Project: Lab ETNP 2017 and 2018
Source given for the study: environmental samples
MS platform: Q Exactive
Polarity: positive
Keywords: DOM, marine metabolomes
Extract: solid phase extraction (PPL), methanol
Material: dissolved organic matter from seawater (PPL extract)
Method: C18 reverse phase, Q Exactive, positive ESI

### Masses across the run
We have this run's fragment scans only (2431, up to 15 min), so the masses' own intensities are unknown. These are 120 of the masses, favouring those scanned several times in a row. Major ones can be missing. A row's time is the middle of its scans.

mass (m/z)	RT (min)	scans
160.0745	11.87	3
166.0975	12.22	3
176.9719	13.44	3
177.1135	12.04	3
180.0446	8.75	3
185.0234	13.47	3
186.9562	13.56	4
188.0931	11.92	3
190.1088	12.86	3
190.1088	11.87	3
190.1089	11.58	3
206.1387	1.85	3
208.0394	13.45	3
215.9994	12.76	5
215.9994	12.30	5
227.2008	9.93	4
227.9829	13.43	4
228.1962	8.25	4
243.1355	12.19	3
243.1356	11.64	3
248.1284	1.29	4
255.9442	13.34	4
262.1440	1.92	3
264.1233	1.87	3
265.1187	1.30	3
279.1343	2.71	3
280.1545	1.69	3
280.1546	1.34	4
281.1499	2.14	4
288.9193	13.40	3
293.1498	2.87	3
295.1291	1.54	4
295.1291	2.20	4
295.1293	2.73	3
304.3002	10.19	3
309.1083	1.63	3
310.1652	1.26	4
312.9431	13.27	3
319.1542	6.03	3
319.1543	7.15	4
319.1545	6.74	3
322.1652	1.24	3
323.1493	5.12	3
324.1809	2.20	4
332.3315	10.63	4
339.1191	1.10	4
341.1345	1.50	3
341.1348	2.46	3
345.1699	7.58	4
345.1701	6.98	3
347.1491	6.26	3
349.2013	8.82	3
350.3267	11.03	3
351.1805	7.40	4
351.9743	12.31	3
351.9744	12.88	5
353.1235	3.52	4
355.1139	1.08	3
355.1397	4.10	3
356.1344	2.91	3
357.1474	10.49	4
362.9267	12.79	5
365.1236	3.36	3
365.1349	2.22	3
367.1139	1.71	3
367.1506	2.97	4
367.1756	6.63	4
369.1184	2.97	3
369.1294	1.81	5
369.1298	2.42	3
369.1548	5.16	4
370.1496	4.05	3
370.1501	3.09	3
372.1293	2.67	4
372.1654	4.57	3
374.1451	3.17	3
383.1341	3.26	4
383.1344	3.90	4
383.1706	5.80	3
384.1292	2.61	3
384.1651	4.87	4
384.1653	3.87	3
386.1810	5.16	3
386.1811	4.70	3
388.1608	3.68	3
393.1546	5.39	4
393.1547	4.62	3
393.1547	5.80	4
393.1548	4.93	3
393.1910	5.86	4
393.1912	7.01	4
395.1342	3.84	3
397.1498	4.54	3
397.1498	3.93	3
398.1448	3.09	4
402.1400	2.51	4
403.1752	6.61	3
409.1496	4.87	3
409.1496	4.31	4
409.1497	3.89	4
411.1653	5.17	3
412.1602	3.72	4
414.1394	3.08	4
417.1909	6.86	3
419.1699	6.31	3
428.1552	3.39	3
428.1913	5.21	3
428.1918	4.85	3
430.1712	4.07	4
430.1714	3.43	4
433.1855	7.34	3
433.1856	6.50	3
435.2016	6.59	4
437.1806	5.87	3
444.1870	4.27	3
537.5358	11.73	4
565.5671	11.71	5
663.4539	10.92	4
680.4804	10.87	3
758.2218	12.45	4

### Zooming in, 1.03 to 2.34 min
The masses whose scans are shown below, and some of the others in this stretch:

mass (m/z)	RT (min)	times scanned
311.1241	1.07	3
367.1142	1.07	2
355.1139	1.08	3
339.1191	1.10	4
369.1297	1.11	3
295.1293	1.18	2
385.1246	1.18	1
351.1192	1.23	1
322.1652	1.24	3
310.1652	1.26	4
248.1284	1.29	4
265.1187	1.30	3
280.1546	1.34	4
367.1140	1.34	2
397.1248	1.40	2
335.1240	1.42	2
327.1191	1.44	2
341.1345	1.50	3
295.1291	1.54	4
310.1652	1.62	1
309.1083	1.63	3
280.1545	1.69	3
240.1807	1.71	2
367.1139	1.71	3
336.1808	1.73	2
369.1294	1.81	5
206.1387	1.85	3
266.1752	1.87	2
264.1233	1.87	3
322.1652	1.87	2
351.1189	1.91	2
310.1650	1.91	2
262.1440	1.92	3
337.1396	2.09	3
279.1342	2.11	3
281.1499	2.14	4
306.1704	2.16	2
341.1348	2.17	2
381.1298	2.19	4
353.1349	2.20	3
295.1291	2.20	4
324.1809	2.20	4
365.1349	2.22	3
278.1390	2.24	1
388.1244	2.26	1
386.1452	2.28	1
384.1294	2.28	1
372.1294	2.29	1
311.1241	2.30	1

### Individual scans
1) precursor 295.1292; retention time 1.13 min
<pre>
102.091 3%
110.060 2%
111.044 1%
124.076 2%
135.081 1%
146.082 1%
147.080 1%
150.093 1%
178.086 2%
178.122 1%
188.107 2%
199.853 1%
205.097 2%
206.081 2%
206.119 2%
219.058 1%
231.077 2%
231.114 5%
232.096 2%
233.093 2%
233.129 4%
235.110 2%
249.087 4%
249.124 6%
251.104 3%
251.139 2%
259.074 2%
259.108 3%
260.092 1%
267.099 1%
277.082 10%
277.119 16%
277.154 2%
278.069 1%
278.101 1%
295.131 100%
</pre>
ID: Ion formula C14H19N2O5+; adduct and structure open. (p = 1.00).
Peaks: m/z 102.091 C5H12NO+; m/z 110.060 C6H8NO+; m/z 111.044 C6H7O2+; m/z 124.076 C7H10NO+; m/z 135.081 C9H11O+; m/z 146.082 C6H12NO3+; m/z 147.080 C10H11O+; m/z 178.086 C10H12NO2+; m/z 178.122 C11H16NO+; m/z 188.107 C12H14NO+; m/z 205.097 C11H13N2O2+; m/z 206.081 C11H12NO3+; m/z 206.119 C12H16NO2+; m/z 231.077 C12H11N2O3+; m/z 233.093 C12H13N2O3+; m/z 233.129 C13H17N2O2+; m/z 249.087 C12H13N2O4+; m/z 249.124 C13H17N2O3+; m/z 251.104 C12H15N2O4+; m/z 251.139 C13H19N2O3+; m/z 259.108 C14H15N2O3+; m/z 260.092 C14H14NO4+; m/z 277.119 C14H17N2O4+; m/z 295.131 C14H19N2O5+ precursor

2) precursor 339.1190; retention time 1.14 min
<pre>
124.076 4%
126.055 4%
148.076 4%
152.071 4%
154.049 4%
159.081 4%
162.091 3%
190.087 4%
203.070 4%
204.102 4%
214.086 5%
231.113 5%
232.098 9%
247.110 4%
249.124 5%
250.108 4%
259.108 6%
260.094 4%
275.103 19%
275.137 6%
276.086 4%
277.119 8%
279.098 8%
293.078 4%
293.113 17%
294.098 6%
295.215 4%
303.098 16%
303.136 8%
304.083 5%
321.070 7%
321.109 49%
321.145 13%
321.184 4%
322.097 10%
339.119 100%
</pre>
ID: Ion formula C15H19N2O7+; adduct and structure open. (p = 0.99).
Peaks: m/z 124.076 C7H10NO+; m/z 126.055 C6H8NO2+; m/z 148.076 C9H10NO+; m/z 152.071 C8H10NO2+; m/z 154.049 C7H8NO3+; m/z 159.081 C11H11O+; m/z 162.091 C10H12NO+; m/z 190.087 C11H12NO2+; m/z 203.070 C12H11O3+; m/z 204.102 C12H14NO2+; m/z 214.086 C13H12NO2+; m/z 231.113 C13H15N2O2+; m/z 232.098 C13H14NO3+; m/z 249.124 C13H17N2O3+; m/z 250.108 C13H16NO4+; m/z 259.108 C14H15N2O3+; m/z 275.103 C14H15N2O4+; m/z 277.119 C14H17N2O4+; m/z 279.098 C13H15N2O5+; m/z 293.078 C13H13N2O6+; m/z 293.113 C14H17N2O5+; m/z 294.098 C14H16NO6+; m/z 303.098 C15H15N2O5+; m/z 304.083 C15H14NO6+; m/z 321.109 C15H17N2O6+; m/z 339.119 C15H19N2O7+ precursor

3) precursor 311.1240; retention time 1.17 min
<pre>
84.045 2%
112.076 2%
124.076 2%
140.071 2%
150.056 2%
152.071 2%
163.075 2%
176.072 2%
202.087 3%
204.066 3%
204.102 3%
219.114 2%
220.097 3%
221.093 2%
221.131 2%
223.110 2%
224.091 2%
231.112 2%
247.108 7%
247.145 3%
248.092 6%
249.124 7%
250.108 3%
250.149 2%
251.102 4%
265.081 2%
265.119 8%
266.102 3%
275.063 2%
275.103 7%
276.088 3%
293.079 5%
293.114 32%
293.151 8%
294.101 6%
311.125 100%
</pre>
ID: Ion C14H19N2O6+, likely [M+H]+ of C14H18N2O6; structure open. (p = 0.74).
Peaks: m/z 84.045 C4H6NO+; m/z 112.076 C6H10NO+; m/z 124.076 C7H10NO+; m/z 140.071 C7H10NO2+; m/z 150.056 C8H8NO2+; m/z 152.071 C8H10NO2+; m/z 163.075 C10H11O2+; m/z 176.072 C10H10NO2+; m/z 202.087 C12H12NO2+; m/z 204.066 C11H10NO3+; m/z 204.102 C12H14NO2+; m/z 219.114 C12H15N2O2+; m/z 220.097 C12H14NO3+; m/z 221.093 C11H13N2O3+; m/z 247.108 C13H15N2O3+; m/z 248.092 C13H14NO4+; m/z 249.124 C13H17N2O3+; m/z 250.108 C13H16NO4+; m/z 251.102 C12H15N2O4+; m/z 265.081 C12H13N2O5+; m/z 265.119 C13H17N2O4+; m/z 266.102 C13H16NO5+; m/z 275.103 C14H15N2O4+; m/z 276.088 C14H14NO5+; m/z 293.114 C14H17N2O5+; m/z 311.125 C14H19N2O6+ precursor

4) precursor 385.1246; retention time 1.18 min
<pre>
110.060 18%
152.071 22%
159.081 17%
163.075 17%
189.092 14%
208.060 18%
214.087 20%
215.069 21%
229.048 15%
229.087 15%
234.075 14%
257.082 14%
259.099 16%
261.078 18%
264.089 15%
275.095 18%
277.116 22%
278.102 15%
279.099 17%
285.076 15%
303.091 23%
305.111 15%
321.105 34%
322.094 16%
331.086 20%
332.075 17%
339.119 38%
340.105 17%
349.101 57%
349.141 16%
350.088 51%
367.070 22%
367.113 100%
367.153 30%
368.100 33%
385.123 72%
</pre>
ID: Ion formula probably C16H21N2O9+.

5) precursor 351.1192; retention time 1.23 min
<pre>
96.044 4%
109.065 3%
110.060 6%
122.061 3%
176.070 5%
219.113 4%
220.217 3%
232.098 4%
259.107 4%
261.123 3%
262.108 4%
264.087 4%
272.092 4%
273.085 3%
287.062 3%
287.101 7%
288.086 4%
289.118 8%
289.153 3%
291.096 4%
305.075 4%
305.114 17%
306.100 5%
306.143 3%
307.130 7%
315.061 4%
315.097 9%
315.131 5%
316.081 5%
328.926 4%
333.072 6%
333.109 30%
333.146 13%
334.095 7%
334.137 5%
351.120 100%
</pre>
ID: Ion formula C16H19N2O7+; adduct and structure open. (p = 0.96).
Peaks: m/z 96.044 C5H6NO+; m/z 109.065 C7H9O+; m/z 110.060 C6H8NO+; m/z 122.061 C7H8NO+; m/z 176.070 C10H10NO2+; m/z 219.113 C12H15N2O2+; m/z 232.098 C13H14NO3+; m/z 259.107 C14H15N2O3+; m/z 261.123 C14H17N2O3+; m/z 262.108 C14H16NO4+; m/z 264.087 C13H14NO5+; m/z 272.092 C15H14NO4+; m/z 273.085 C11H15NO7+•; m/z 287.101 C12H17NO7+•; m/z 289.118 C15H17N2O4+; m/z 305.114 C15H17N2O5+; m/z 307.130 C15H19N2O5+; m/z 316.081 C16H14NO6+; m/z 333.109 C16H17N2O6+; m/z 351.120 C16H19N2O7+ precursor

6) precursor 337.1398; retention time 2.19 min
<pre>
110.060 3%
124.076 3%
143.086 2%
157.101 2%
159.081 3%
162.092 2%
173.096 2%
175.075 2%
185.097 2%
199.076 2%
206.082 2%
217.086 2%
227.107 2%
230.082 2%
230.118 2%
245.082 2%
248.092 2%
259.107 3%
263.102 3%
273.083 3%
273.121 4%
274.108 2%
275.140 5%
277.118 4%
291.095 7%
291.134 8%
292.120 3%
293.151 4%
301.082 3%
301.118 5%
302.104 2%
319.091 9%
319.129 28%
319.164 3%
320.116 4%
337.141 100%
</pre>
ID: Ion formula probably C16H21N2O6+. (p = 0.85).
Peaks: m/z 110.060 C6H8NO+; m/z 124.076 C7H10NO+; m/z 143.086 C11H11+; m/z 157.101 C12H13+; m/z 159.081 C11H11O+; m/z 162.092 C10H12NO+; m/z 173.096 C12H13O+; m/z 175.075 C11H11O2+; m/z 185.097 C13H13O+; m/z 199.076 C13H11O2+; m/z 206.082 C11H12NO3+; m/z 217.086 C13H13O3+; m/z 227.107 C15H15O2+; m/z 230.082 C13H12NO3+; m/z 230.118 C14H16NO2+; m/z 248.092 C13H14NO4+; m/z 273.121 C12H19NO6+•; m/z 274.108 C15H16NO4+; m/z 275.140 C15H19N2O3+; m/z 277.118 C14H17N2O4+; m/z 291.134 C15H19N2O4+; m/z 301.118 C16H17N2O4+; m/z 319.129 C16H19N2O5+; m/z 337.141 C16H21N2O6+ precursor

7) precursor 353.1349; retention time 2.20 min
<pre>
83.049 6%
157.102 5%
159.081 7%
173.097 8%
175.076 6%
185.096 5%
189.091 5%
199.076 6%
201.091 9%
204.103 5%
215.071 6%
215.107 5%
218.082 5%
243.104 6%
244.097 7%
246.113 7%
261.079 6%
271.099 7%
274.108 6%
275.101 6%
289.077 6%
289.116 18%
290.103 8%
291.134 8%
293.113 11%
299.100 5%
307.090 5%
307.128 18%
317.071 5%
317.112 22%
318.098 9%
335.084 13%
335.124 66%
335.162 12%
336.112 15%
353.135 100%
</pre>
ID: Ion formula probably C16H21N2O7+. (p = 0.60).
Peaks: m/z 83.049 C5H7O+; m/z 157.102 C12H13+; m/z 159.081 C11H11O+; m/z 173.097 C12H13O+; m/z 175.076 C11H11O2+; m/z 185.096 C13H13O+; m/z 189.091 C12H13O2+; m/z 199.076 C13H11O2+; m/z 201.091 C13H13O2+; m/z 204.103 C12H14NO2+; m/z 215.071 C13H11O3+; m/z 215.107 C14H15O2+; m/z 218.082 C12H12NO3+; m/z 244.097 C14H14NO3+; m/z 246.113 C14H16NO3+; m/z 274.108 C15H16NO4+; m/z 289.116 C12H19NO7+•; m/z 290.103 C15H16NO5+; m/z 291.134 C15H19N2O4+; m/z 293.113 C14H17N2O5+; m/z 318.098 C16H16NO6+; m/z 335.124 C16H19N2O6+; m/z 353.135 C16H21N2O7+ precursor

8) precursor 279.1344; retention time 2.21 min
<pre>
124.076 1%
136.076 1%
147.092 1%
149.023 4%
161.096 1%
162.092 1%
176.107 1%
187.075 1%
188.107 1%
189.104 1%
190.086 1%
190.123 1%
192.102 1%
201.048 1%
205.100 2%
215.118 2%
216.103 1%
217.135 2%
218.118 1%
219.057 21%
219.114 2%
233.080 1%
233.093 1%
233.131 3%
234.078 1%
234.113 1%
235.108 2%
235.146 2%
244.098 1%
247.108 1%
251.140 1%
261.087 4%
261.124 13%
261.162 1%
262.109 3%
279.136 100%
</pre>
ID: Ion formula C14H19N2O4+; adduct and structure open. This scan alone may not settle the call.

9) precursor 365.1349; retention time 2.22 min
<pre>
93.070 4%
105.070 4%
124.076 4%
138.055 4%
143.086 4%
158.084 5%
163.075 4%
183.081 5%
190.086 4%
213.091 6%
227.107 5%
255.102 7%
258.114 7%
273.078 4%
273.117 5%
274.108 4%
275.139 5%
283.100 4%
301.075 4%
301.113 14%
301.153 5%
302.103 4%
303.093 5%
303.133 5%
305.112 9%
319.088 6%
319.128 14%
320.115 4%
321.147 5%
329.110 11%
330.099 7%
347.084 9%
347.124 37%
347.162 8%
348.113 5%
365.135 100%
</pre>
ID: Ion formula probably C17H21N2O7+. This scan alone may not settle the call. (p = 0.81).
Peaks: m/z 93.070 C7H9+; m/z 105.070 C8H9+; m/z 124.076 C7H10NO+; m/z 138.055 C7H8NO2+; m/z 143.086 C11H11+; m/z 158.084 C10H10N2+•; m/z 163.075 C10H11O2+; m/z 183.081 C13H11O+; m/z 190.086 C11H12NO2+; m/z 213.091 C14H13O2+; m/z 227.107 C15H15O2+; m/z 255.102 C16H15O3+; m/z 258.114 C15H16NO3+; m/z 274.108 C15H16NO4+; m/z 275.139 C15H19N2O3+; m/z 302.103 C16H16NO5+; m/z 319.128 C16H19N2O5+; m/z 330.099 C17H16NO6+; m/z 347.124 C17H19N2O6+; m/z 365.135 C17H21N2O7+ precursor

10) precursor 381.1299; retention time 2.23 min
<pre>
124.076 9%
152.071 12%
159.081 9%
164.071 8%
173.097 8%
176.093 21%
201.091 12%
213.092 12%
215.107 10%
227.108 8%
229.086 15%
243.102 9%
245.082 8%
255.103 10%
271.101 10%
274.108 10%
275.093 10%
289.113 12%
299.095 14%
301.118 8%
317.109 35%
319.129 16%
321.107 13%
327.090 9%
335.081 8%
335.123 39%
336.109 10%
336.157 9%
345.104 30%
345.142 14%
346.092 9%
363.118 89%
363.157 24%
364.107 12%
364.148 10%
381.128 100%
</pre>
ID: Ion formula probably C17H21N2O8+. This scan alone may not settle the call.

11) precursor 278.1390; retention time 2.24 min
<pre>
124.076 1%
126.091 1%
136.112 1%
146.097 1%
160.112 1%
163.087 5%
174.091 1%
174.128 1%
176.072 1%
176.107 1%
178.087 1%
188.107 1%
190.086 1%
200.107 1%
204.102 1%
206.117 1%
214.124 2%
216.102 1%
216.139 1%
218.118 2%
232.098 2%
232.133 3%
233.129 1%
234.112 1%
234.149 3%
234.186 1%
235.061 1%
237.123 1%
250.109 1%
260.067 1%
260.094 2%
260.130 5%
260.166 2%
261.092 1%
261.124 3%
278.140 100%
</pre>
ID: Ion C15H20NO4+, likely [M+H]+ of C15H19NO4; structure open. (p = 0.79).
Peaks: m/z 124.076 C7H10NO+; m/z 126.091 C7H12NO+; m/z 136.112 C9H14N+; m/z 146.097 C10H12N+; m/z 160.112 C11H14N+; m/z 174.091 C11H12NO+; m/z 174.128 C12H16N+; m/z 176.072 C10H10NO2+; m/z 176.107 C11H14NO+; m/z 178.087 C10H12NO2+; m/z 188.107 C12H14NO+; m/z 190.086 C11H12NO2+; m/z 200.107 C13H14NO+; m/z 204.102 C12H14NO2+; m/z 206.117 C12H16NO2+; m/z 214.124 C14H16NO+; m/z 216.102 C13H14NO2+; m/z 216.139 C14H18NO+; m/z 218.118 C13H16NO2+; m/z 232.133 C14H18NO2+; m/z 234.112 C13H16NO3+; m/z 234.149 C14H20NO2+; m/z 250.109 C13H16NO4+; m/z 278.140 C15H20NO4+ precursor

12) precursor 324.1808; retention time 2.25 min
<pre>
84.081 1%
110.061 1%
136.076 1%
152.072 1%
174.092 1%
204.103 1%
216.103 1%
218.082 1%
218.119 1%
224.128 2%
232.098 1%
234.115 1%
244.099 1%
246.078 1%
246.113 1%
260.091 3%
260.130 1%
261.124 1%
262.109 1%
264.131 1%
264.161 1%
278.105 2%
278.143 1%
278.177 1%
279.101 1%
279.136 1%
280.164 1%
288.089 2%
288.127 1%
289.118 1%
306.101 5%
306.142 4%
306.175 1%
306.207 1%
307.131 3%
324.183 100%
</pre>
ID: Ion formula probably C17H26NO5+. This scan alone may not settle the call.

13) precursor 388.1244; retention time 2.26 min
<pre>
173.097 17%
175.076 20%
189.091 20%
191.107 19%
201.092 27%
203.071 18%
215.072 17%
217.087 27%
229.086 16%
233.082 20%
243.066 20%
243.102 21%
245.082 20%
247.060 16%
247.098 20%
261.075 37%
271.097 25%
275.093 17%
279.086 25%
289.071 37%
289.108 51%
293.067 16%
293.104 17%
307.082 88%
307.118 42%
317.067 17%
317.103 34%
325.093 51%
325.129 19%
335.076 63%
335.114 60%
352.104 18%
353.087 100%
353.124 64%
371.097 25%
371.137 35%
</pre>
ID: Ion C16H22NO10+, likely [M+NH4]+ of C16H18O10; structure open. (p = 0.93).
Peaks: m/z 173.097 C12H13O+; m/z 175.076 C11H11O2+; m/z 189.091 C12H13O2+; m/z 191.107 C12H15O2+; m/z 201.092 C13H13O2+; m/z 203.071 C12H11O3+; m/z 217.087 C13H13O3+; m/z 229.086 C14H13O3+; m/z 233.082 C13H13O4+; m/z 243.066 C14H11O4+; m/z 243.102 C15H15O3+; m/z 245.082 C14H13O4+; m/z 247.060 C13H11O5+; m/z 247.098 C14H15O4+; m/z 261.075 C14H13O5+; m/z 279.086 C14H15O6+; m/z 289.071 C15H13O6+; m/z 307.082 C15H15O7+; m/z 317.067 C16H13O7+; m/z 325.093 C15H17O8+; m/z 335.076 C16H15O8+; m/z 352.104 C16H18NO8+; m/z 353.087 C16H17O9+; m/z 371.097 C16H19O10+

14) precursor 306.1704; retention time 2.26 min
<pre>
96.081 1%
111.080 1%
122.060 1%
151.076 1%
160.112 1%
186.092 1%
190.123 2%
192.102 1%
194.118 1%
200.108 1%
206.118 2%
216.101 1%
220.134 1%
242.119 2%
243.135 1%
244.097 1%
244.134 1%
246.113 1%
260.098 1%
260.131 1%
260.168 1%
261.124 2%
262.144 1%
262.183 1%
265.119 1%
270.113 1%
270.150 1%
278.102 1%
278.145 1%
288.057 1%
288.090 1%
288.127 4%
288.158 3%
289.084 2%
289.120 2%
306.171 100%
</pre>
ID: Ion formula probably C17H24NO4+. (p = 0.66).
Peaks: m/z 96.081 C6H10N+; m/z 111.080 C7H11O+; m/z 122.060 C7H8NO+; m/z 151.076 C9H11O2+; m/z 160.112 C11H14N+; m/z 186.092 C12H12NO+; m/z 190.123 C12H16NO+; m/z 192.102 C11H14NO2+; m/z 194.118 C11H16NO2+; m/z 200.108 C13H14NO+; m/z 206.118 C12H16NO2+; m/z 216.101 C13H14NO2+; m/z 220.134 C13H18NO2+; m/z 242.119 C15H16NO2+; m/z 244.097 C14H14NO3+; m/z 244.134 C15H18NO2+; m/z 246.113 C14H16NO3+; m/z 262.144 C15H20NO3+; m/z 270.150 C17H20NO2+; m/z 306.171 C17H24NO4+ precursor

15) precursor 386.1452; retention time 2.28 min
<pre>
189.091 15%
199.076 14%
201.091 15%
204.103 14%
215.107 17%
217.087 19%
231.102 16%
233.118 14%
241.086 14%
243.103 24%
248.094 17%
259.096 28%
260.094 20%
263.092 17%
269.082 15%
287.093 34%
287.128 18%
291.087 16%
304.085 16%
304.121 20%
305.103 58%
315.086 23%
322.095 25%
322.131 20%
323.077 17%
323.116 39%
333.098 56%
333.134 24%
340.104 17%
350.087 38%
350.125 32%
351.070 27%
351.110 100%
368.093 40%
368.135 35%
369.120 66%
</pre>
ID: Ion formula C17H24NO9+; adduct and structure open.

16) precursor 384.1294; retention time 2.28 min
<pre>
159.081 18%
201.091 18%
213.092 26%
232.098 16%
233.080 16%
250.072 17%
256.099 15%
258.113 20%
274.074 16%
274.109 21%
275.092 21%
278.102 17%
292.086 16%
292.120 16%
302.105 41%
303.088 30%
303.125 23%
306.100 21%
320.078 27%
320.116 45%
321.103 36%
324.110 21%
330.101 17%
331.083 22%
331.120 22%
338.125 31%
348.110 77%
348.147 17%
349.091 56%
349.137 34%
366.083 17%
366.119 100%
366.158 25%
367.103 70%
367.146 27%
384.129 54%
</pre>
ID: Ion formula C17H22NO9+; adduct and structure open.

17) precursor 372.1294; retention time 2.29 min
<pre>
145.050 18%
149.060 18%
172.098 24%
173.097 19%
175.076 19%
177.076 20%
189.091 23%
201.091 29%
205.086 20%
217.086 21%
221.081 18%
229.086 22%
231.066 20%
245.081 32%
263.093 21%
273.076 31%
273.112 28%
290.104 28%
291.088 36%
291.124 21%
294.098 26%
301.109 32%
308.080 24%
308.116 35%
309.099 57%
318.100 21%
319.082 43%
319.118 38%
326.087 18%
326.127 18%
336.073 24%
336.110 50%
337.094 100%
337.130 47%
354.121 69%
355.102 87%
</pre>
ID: Ion formula C16H22NO9+; adduct and structure open. (p = 1.00).
Peaks: m/z 145.050 C6H9O4+; m/z 149.060 C9H9O2+; m/z 172.098 C8H14NO3+; m/z 173.097 C12H13O+; m/z 175.076 C11H11O2+; m/z 177.076 C7H13O5+; m/z 189.091 C12H13O2+; m/z 201.091 C13H13O2+; m/z 205.086 C12H13O3+; m/z 217.086 C13H13O3+; m/z 221.081 C12H13O4+; m/z 229.086 C14H13O3+; m/z 231.066 C13H11O4+; m/z 245.081 C14H13O4+; m/z 273.076 C15H13O5+; m/z 290.104 C15H16NO5+; m/z 291.088 C15H15O6+; m/z 294.098 C14H16NO6+; m/z 319.082 C16H15O7+; m/z 326.087 C14H16NO8+; m/z 355.102 C16H19O9+

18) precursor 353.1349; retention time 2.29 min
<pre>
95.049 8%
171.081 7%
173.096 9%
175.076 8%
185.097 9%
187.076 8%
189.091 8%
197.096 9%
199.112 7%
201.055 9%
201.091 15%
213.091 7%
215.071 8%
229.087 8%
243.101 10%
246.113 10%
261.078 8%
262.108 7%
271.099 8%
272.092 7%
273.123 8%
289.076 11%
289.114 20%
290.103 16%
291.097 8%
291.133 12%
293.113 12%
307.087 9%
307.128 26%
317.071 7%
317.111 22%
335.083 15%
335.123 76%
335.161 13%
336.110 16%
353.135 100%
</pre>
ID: Ion formula probably C16H21N2O7+. (p = 0.53).
Peaks: m/z 95.049 C6H7O+; m/z 171.081 C12H11O+; m/z 173.096 C12H13O+; m/z 175.076 C11H11O2+; m/z 185.097 C13H13O+; m/z 187.076 C12H11O2+; m/z 189.091 C12H13O2+; m/z 197.096 C14H13O+; m/z 199.112 C14H15O+; m/z 201.055 C12H9O3+; m/z 201.091 C13H13O2+; m/z 213.091 C14H13O2+; m/z 215.071 C13H11O3+; m/z 229.087 C14H13O3+; m/z 246.113 C14H16NO3+; m/z 262.108 C14H16NO4+; m/z 272.092 C15H14NO4+; m/z 273.123 C15H17N2O3+; m/z 290.103 C15H16NO5+; m/z 293.113 C14H17N2O5+; m/z 335.123 C16H19N2O6+; m/z 353.135 C16H21N2O7+ precursor

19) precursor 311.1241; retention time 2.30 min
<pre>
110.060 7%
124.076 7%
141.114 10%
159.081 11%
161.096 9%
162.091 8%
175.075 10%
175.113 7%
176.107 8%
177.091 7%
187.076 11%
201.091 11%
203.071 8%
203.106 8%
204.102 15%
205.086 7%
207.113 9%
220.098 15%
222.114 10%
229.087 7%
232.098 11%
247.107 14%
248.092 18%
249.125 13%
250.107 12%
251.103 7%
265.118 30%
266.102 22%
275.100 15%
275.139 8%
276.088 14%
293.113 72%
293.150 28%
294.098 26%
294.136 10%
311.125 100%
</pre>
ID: Ion C14H19N2O6+, likely [M+H]+ of C14H18N2O6; structure open. (p = 0.84).
Peaks: m/z 110.060 C6H8NO+; m/z 124.076 C7H10NO+; m/z 159.081 C11H11O+; m/z 161.096 C11H13O+; m/z 162.091 C10H12NO+; m/z 175.075 C11H11O2+; m/z 175.113 C12H15O+; m/z 176.107 C11H14NO+; m/z 177.091 C11H13O2+; m/z 187.076 C12H11O2+; m/z 201.091 C13H13O2+; m/z 203.071 C12H11O3+; m/z 203.106 C13H15O2+; m/z 204.102 C12H14NO2+; m/z 205.086 C12H13O3+; m/z 207.113 C11H15N2O2+; m/z 220.098 C12H14NO3+; m/z 232.098 C13H14NO3+; m/z 248.092 C13H14NO4+; m/z 250.107 C13H16NO4+; m/z 251.103 C12H15N2O4+; m/z 265.118 C13H17N2O4+; m/z 266.102 C13H16NO5+; m/z 276.088 C14H14NO5+; m/z 293.113 C14H17N2O5+; m/z 294.098 C14H16NO6+; m/z 311.125 C14H19N2O6+ precursor

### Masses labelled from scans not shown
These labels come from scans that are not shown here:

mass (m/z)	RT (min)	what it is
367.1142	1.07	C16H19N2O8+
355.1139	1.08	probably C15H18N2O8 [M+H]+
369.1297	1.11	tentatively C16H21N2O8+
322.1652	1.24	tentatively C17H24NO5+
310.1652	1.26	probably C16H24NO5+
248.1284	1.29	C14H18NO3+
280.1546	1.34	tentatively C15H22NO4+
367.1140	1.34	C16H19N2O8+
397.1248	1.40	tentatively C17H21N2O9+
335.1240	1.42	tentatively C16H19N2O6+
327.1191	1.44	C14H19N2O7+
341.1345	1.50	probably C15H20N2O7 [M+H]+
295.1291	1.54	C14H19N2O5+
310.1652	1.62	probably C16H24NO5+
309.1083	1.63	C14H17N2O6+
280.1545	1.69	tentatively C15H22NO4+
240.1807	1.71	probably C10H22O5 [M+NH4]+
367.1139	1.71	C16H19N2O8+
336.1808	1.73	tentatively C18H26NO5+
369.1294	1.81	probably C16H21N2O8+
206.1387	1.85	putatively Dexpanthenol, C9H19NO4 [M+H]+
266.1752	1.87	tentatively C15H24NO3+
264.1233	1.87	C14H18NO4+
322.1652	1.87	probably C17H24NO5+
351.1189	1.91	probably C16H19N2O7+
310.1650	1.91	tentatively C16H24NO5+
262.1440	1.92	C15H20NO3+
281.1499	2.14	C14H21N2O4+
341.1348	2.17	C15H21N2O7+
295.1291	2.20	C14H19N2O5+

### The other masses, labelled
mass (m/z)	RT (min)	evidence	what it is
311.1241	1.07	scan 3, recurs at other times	probably C14H18N2O6 [M+H]+ (perhaps background, or a peak's tail)
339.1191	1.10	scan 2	C15H19N2O7+
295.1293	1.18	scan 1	C14H19N2O5+
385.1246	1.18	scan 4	tentatively C16H21N2O9+
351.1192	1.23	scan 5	C16H19N2O7+
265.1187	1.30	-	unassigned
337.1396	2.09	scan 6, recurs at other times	tentatively C16H21N2O6+ (perhaps background, or a peak's tail)
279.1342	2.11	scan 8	probably C14H19N2O4+
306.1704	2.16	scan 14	tentatively C17H24NO4+
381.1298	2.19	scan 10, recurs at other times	tentatively C17H21N2O8+ (perhaps background, or a peak's tail)
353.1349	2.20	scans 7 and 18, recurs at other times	tentatively C16H21N2O7+ (perhaps background, or a peak's tail)
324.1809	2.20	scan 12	tentatively C17H26NO5+
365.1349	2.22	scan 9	tentatively C17H21N2O7+
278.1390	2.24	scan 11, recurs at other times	probably C15H19NO4 [M+H]+ (perhaps background, or a peak's tail)
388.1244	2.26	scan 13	probably C16H18O10 [M+NH4]+
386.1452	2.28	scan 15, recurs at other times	probably C17H24NO9+ (perhaps background, or a peak's tail)
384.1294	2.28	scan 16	probably C17H22NO9+
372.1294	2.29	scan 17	C16H22NO9+
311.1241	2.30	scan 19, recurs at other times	probably C14H18N2O6 [M+H]+ (perhaps background, or a peak's tail)